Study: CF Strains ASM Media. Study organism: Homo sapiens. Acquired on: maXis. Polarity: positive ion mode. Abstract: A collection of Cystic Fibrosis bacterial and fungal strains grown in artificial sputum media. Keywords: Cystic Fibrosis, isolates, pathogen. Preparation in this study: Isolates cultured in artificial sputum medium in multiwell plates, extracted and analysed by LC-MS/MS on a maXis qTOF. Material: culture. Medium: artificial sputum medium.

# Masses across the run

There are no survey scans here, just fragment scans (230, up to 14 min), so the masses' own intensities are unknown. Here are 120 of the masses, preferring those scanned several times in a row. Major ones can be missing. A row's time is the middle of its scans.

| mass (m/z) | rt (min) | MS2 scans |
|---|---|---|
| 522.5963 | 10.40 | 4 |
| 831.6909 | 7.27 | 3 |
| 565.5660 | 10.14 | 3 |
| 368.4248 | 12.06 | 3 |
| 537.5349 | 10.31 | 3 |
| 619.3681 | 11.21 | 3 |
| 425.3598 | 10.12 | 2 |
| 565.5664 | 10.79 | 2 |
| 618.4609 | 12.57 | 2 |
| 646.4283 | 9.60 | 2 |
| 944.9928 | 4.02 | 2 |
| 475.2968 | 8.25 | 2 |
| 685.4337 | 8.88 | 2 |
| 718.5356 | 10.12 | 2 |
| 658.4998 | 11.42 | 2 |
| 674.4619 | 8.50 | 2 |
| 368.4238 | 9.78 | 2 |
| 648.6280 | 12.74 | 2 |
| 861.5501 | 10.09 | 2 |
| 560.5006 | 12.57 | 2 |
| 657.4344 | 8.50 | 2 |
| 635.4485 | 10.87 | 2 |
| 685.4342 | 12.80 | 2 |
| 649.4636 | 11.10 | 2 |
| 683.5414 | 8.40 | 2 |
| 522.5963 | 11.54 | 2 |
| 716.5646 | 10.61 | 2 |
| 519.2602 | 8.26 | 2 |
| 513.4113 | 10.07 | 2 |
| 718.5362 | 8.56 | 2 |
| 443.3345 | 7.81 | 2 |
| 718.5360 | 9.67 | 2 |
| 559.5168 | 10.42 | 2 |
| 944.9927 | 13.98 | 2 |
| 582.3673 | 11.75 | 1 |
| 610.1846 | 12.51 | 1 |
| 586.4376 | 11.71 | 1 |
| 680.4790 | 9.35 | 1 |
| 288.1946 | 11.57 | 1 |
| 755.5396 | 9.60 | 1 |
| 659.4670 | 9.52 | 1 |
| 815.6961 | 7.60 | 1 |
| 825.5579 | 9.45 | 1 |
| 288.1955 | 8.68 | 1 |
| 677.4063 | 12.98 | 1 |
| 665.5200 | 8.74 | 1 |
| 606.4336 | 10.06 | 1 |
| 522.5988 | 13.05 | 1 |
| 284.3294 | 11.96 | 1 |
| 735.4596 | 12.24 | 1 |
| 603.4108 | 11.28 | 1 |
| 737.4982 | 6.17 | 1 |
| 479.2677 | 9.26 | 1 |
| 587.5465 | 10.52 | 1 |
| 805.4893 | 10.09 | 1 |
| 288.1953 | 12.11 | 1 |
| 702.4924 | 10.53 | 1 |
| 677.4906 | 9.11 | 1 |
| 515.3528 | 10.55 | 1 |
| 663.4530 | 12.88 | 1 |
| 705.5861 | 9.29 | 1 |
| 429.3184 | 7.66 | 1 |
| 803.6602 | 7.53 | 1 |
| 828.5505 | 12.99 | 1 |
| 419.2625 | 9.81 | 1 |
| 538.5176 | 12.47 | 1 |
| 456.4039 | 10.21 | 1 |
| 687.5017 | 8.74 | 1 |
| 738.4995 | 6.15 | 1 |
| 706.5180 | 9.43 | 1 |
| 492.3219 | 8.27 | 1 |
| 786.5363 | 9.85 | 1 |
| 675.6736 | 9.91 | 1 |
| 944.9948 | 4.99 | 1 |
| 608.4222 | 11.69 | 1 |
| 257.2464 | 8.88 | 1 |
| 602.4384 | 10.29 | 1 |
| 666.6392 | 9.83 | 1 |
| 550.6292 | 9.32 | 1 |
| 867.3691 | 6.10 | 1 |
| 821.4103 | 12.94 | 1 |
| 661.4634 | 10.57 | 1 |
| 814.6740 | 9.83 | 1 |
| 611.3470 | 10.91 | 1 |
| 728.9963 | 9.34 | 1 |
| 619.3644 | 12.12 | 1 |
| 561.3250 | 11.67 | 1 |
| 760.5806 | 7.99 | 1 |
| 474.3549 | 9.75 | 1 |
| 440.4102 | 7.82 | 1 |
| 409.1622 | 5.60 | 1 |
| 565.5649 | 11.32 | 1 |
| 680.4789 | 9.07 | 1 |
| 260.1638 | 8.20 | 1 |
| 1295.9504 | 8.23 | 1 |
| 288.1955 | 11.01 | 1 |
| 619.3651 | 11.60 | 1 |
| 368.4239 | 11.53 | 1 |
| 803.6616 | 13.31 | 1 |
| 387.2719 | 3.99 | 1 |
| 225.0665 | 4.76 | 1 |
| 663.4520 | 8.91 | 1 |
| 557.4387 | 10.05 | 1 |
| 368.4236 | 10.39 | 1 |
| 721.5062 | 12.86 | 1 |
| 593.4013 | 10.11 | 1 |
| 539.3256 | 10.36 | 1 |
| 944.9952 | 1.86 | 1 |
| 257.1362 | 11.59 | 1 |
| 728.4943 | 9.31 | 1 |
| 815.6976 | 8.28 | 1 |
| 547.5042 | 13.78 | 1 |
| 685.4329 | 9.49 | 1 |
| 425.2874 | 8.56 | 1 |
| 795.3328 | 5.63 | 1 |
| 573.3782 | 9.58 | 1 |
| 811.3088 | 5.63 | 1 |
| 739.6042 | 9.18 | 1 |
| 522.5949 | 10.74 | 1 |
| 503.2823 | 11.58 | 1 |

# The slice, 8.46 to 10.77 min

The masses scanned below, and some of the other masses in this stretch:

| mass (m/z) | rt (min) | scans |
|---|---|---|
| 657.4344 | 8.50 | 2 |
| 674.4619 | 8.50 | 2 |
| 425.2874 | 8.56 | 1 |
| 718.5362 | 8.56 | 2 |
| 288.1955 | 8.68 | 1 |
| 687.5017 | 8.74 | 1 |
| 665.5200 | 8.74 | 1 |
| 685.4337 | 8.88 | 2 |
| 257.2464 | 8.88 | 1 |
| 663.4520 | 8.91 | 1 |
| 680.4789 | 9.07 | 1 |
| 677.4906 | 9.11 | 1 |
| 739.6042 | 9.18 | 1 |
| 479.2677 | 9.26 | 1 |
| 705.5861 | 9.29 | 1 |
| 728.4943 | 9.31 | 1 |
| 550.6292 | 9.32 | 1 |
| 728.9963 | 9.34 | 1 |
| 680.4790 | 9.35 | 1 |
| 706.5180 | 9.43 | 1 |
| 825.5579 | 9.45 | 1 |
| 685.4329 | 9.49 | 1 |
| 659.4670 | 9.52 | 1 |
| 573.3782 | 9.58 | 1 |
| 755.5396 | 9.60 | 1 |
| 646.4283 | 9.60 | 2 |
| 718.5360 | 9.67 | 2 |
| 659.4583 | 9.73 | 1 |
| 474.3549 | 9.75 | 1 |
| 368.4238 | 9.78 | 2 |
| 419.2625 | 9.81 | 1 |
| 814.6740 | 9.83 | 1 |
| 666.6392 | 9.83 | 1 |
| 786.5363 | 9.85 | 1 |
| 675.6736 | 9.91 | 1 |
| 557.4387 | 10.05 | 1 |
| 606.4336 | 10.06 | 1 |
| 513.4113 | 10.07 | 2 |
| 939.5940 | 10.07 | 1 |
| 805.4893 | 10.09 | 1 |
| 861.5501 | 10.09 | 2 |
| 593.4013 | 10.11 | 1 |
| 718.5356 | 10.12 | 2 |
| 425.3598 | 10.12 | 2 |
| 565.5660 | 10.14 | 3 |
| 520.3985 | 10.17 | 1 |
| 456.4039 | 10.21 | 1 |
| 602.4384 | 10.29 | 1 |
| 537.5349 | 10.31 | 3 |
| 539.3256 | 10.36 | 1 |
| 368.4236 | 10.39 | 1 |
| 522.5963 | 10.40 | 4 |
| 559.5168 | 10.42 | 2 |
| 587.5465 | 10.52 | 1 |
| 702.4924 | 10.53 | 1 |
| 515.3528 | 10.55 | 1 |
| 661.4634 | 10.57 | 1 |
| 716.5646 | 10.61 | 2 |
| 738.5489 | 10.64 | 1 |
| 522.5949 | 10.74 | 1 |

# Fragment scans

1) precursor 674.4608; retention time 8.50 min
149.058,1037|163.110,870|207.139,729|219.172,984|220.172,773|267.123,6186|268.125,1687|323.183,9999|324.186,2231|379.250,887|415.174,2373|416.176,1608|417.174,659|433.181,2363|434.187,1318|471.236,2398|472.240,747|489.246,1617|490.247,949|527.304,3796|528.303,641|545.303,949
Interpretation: Ion formula probably C39H64NO8+. This scan alone may not settle the call.

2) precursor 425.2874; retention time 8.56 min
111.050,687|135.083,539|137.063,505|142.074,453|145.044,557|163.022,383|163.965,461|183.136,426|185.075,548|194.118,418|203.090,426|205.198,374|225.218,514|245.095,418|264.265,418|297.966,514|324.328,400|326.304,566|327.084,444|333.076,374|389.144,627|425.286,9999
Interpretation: Ion formula probably C22H42NaO6+. This scan alone may not settle the call.

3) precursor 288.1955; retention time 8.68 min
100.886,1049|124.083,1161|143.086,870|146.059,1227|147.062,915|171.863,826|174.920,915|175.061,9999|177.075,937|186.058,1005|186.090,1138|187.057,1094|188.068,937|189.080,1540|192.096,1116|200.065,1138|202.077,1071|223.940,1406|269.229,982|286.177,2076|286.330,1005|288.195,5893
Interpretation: Fragment formulas: 186.090 C12H12NO+, 146.059 C9H8NO+, 143.086 C11H11+. Ion formula probably C18H26NO2+. Much of the strong signal is not assigned to this ion.

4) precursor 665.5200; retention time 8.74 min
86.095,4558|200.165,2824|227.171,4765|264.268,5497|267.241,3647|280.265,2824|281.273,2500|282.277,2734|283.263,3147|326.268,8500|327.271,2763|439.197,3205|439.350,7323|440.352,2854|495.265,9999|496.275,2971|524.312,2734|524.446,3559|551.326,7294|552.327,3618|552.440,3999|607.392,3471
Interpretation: Unknown.

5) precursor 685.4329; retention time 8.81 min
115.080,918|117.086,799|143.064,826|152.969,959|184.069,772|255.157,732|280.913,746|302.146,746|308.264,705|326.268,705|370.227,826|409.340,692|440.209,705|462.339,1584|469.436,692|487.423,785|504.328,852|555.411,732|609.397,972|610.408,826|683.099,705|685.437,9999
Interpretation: Ion formula probably C42H63NaO4P+. Another ion of the same compound would help confirm this.

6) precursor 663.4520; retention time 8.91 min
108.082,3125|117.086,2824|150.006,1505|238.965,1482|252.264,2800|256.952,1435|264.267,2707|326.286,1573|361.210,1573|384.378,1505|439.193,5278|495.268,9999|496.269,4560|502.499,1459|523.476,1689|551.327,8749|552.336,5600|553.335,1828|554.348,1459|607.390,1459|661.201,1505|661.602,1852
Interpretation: Mass differences fit C4H8 to 607.390. Ion formula C42H64O4P+; adduct and structure open. This scan alone may not settle the call.

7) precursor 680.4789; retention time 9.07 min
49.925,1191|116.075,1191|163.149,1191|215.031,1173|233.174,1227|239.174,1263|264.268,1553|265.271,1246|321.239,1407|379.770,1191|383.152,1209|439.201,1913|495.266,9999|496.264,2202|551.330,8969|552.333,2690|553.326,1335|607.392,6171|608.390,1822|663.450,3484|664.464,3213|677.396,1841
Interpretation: Mass differences fit NH3 to 663.450. Peaks explained: 607.392 C38H56O4P+, 551.330 C34H48O4P+, 495.266 C30H40O4P+. Ion formula probably C42H67NO4P+. Estimated probability 0.58.

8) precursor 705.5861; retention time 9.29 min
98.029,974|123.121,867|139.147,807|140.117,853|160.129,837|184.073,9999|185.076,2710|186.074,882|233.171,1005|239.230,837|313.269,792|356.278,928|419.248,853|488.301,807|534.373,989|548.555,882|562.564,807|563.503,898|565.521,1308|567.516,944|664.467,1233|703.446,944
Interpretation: Likely formula C39H81N2O6P ([M+H]+, ion C39H82N2O6P+). This scan alone may not settle the call. Estimated probability 0.75.

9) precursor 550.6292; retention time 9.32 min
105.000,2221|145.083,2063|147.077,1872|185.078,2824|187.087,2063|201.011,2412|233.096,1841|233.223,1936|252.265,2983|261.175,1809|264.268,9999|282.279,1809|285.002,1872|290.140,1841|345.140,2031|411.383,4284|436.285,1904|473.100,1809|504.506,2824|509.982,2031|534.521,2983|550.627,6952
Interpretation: Ion formula probably C38H80N+. Much of the strong signal is not assigned to this ion.

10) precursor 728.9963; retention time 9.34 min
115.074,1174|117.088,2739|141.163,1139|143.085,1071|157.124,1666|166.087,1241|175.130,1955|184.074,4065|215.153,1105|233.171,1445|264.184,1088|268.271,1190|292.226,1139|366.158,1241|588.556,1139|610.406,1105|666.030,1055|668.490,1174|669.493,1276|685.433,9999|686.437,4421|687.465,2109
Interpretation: Low-mass fragments fit 157.124 C9H17O2+, 143.085 C11H11+, 141.163 C10H21+.

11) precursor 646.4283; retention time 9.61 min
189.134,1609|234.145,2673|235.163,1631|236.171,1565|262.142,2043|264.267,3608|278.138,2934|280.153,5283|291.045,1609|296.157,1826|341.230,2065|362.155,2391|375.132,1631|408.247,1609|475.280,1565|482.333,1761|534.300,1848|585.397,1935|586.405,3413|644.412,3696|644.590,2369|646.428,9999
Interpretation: Mass differences fit C2H4O2 to 586.405.

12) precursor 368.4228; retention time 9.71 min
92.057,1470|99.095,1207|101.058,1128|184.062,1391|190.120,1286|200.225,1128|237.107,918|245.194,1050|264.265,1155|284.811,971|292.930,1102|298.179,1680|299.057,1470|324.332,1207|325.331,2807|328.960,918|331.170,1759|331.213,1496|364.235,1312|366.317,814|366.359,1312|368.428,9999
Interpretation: Ion formula probably C25H54N+. This scan alone may not settle the call. Much of the strong signal is not assigned to this ion.

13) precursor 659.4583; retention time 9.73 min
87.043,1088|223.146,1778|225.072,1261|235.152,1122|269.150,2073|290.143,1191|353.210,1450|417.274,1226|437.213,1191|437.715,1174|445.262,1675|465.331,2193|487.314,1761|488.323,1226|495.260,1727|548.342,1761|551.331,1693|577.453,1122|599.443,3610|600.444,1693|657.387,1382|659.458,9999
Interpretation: Low-mass fragments fit 87.043 C4H7O2+.

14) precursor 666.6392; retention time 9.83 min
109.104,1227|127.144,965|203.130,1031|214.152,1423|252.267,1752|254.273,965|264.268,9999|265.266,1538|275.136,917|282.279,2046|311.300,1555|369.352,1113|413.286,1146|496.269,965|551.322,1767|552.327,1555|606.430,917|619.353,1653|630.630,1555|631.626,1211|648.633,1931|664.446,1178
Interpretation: Probably Cer 42:1;O3, C42H83NO4, as [M+H]+. Estimated probability 0.75.

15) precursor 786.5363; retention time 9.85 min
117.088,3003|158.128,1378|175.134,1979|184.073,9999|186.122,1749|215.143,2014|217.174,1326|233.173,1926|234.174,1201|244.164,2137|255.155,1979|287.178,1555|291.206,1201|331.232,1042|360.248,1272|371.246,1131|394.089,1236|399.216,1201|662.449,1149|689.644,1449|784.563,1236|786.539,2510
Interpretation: Low-mass fragments fit 158.128 C7H16N3O+.

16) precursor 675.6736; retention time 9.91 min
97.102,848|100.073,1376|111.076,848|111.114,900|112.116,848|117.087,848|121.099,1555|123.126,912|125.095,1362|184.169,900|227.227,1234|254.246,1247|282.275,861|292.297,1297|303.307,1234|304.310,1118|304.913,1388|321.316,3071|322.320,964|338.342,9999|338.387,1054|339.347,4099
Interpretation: Ion formula C44H87N2O2+; adduct and structure open. This scan alone may not settle the call. Estimated probability 0.96.

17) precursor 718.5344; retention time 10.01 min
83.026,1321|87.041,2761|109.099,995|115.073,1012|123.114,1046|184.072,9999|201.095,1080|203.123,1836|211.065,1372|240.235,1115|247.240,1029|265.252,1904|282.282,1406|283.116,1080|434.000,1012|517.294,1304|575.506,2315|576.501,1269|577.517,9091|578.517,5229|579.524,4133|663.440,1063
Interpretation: Mass differences fit C2H8NO4P to 577.517. Ion formula probably C39H77NO8P+. Estimated probability 0.83. Likely class: Glycerophospholipids.

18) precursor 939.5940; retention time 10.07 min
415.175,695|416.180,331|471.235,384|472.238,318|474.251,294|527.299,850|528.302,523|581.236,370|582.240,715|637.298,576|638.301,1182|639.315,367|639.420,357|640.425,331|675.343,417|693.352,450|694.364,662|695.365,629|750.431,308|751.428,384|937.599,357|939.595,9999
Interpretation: Tentatively CC(C)(C)c1cc(CCC(=O)OCC(CO)(COC(=O)CCc2cc(C(C)(C)C)c(O)c(C(C)(C)C)c2)COC(=O)CCc2cc(C(C)(C)C)c(O)c(C(C)(C)C)c2)cc(C(C)(C)C)c1O (C56H84O10, [M+Na]+). Another ion of the same compound would help confirm this. Estimated probability 0.60.

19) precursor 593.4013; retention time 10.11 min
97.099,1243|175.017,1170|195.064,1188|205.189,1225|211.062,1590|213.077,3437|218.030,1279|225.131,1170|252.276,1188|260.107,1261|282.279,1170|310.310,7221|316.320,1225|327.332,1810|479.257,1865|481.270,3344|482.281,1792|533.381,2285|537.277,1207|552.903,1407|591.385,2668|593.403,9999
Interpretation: Mass differences fit C2H4O2 to 533.381. Ion formula C32H58NaO8+; adduct and structure open. This scan alone may not settle the call.

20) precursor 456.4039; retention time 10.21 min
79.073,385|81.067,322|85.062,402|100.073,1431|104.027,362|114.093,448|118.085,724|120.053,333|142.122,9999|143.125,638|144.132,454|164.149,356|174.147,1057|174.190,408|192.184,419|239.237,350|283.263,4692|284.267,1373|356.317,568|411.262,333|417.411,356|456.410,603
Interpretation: Ion formula C27H54NO4+; adduct and structure open. This scan alone may not settle the call. Estimated probability 0.92.

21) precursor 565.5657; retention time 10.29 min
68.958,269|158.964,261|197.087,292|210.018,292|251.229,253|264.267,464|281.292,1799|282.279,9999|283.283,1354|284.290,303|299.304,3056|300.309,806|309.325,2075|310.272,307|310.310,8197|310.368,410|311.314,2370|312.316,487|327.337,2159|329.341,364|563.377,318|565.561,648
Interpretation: [M+H]+ of C36H72N2O2; probably N-[2-(hexadecanoylamino)ethyl]octadecanamide, CCCCCCCCCCCCCCCCCC(=O)NCCNC(=O)CCCCCCCCCCCCCCC or a near isomer. Estimated probability 0.72.

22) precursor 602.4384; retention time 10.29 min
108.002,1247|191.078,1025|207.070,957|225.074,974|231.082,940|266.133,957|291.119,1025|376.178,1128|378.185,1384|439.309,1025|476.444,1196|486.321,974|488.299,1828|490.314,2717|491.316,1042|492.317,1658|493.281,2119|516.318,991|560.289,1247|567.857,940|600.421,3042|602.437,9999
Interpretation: Ion formula probably C34H61NNaO6+. This scan alone may not settle the call.

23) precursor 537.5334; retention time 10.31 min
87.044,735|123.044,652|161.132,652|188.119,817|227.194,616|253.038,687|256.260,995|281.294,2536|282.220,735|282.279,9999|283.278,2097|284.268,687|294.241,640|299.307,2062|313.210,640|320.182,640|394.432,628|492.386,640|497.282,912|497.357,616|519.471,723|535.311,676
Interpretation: Ion formula probably C34H69N2O2+. This scan alone may not settle the call. Estimated probability 0.77.
Possible structures for C34H68N2O2 [M+H]+ (probability): N-[2-(hexadecanoylamino)ethyl]hexadecanamide, CCCCCCCCCCCCCCCC(=O)NCCNC(=O)CCCCCCCCCCCCCCC 0.21 | 2-hexyl-N-[2-(2-hexyldecanoylamino)ethyl]decanamide, CCCCCCCCC(CCCCCC)C(=O)NCCNC(=O)C(CCCCCC)CCCCCCCC 0.03 | other 0.76

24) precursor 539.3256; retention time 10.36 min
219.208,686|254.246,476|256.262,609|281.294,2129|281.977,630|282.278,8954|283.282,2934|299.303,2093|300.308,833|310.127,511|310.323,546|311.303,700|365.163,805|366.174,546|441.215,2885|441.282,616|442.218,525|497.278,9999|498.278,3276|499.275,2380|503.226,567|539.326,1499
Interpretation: Mass differences fit C3H6 to 497.278. Ion formula probably C31H49NaO4P+. Another ion of the same compound would help confirm this. Much of the strong signal is not assigned to this ion.

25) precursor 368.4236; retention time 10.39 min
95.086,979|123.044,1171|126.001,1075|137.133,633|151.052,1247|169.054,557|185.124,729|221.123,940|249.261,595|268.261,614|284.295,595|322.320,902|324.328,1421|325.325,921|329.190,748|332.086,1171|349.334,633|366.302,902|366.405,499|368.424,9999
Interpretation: Ion formula probably C25H54N+. This scan alone may not settle the call.

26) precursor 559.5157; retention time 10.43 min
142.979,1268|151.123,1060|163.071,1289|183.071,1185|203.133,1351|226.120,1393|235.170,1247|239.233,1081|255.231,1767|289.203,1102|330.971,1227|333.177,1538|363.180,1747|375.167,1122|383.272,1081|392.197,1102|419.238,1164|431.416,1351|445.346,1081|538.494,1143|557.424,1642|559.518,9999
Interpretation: Ion formula C34H68N2NaO2+; adduct and structure open. Another ion of the same compound would help confirm this.

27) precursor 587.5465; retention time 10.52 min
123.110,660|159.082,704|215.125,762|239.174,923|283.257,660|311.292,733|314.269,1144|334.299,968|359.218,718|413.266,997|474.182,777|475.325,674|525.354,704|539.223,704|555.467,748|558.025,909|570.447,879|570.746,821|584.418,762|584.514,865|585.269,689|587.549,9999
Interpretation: Ion formula probably C36H72N2NaO2+. Another ion of the same compound would help confirm this.

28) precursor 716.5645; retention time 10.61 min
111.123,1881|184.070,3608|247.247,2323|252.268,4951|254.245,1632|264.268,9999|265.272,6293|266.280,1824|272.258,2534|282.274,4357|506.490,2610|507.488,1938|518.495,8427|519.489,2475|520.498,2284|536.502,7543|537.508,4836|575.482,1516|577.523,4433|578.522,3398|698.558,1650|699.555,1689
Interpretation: Mass differences fit H2O to 698.558, C6H12O6 to 536.502. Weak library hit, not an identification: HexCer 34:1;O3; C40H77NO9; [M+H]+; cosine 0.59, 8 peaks.

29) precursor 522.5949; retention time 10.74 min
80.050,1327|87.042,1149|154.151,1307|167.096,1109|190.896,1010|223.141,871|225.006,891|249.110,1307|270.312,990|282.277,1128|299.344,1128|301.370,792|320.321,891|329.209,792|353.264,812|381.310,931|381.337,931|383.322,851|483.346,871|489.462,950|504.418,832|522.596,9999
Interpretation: Ion formula probably C36H76N+. This scan alone may not settle the call.

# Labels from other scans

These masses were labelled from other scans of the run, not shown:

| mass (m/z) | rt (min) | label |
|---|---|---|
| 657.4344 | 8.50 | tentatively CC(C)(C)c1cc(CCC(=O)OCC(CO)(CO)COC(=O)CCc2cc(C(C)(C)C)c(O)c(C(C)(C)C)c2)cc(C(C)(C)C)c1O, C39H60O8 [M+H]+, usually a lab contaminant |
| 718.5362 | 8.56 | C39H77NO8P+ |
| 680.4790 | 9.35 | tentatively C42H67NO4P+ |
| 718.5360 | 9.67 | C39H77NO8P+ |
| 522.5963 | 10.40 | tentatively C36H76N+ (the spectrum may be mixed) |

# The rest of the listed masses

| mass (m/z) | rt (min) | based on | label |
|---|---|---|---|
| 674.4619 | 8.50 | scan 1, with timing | probably [M+NH4]+ of the molecule that gives 657.4344 (C39H60O8), usually a lab contaminant |
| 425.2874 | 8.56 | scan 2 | tentatively C22H42NaO6+ |
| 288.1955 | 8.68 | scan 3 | tentatively C18H26NO2+ (the spectrum may be mixed) |
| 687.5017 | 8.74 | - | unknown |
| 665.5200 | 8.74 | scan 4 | unknown |
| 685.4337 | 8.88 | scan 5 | tentatively C42H63NaO4P+ |
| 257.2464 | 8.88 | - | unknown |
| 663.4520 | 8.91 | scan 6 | probably C42H64O4P+ |
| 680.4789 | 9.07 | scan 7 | tentatively C42H67NO4P+ |
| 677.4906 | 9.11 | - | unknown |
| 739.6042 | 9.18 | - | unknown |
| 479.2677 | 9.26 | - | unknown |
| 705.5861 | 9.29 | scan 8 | probably C39H81N2O6P [M+H]+ |
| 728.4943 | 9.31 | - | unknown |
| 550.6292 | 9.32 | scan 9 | tentatively C38H80N+ (the spectrum may be mixed) |
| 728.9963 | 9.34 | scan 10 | unknown |
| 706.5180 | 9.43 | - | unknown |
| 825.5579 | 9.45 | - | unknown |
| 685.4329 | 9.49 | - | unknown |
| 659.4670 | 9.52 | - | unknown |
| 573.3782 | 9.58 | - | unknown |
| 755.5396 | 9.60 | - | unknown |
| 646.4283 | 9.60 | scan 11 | unknown |
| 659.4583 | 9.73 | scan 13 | unknown |
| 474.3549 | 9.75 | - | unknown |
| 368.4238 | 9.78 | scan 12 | tentatively C25H54N+ (the spectrum may be mixed) |
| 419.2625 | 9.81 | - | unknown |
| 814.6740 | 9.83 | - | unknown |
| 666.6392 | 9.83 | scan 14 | likely Cer 42:1;O3, C42H83NO4 [M+H]+ |
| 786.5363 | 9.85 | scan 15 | unknown |
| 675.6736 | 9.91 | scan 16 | probably C44H87N2O2+ |
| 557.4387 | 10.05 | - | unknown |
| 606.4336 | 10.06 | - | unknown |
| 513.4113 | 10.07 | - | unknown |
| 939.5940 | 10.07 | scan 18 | tentatively CC(C)(C)c1cc(CCC(=O)OCC(CO)(COC(=O)CCc2cc(C(C)(C)C)c(O)c(C(C)(C)C)c2)COC(=O)CCc2cc(C(C)(C)C)c(O)c(C(C)(C)C)c2)cc(C(C)(C)C)c1O, C56H84O10 [M+Na]+, usually a lab contaminant |
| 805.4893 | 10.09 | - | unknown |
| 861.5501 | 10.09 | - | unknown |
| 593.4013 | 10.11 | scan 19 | probably C32H58NaO8+ |
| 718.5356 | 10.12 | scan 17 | tentatively C39H77NO8P+ |
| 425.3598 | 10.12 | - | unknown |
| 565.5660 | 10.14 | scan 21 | likely N-[2-(hexadecanoylamino)ethyl]octadecanamide or an isomer, C36H72N2O2 [M+H]+, usually a lab contaminant |
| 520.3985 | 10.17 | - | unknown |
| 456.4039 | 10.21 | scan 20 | probably C27H54NO4+ |
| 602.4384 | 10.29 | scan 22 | tentatively C34H61NNaO6+ |
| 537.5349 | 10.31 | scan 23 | tentatively C34H69N2O2+ |
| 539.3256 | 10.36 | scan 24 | tentatively C31H49NaO4P+ (the spectrum may be mixed) |
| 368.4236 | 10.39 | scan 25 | tentatively C25H54N+ |
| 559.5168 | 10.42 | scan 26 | probably C34H68N2NaO2+ |
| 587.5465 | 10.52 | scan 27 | tentatively C36H72N2NaO2+ |
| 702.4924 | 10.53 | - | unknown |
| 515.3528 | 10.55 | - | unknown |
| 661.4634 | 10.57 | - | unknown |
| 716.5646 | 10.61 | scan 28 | unknown |
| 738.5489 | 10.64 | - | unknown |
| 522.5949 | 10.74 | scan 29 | tentatively C36H76N+ |

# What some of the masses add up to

- At 8.50 min, 2 masses probably come from one molecule, tentatively CC(C)(C)c1cc(CCC(=O)OCC(CO)(CO)COC(=O)CCc2cc(C(C)(C)C)c(O)c(C(C)(C)C)c2)cc(C(C)(C)C)c1O (C39H60O8), usually a lab contaminant: 657.4344 [M+H]+ and 674.4619 [M+NH4]+.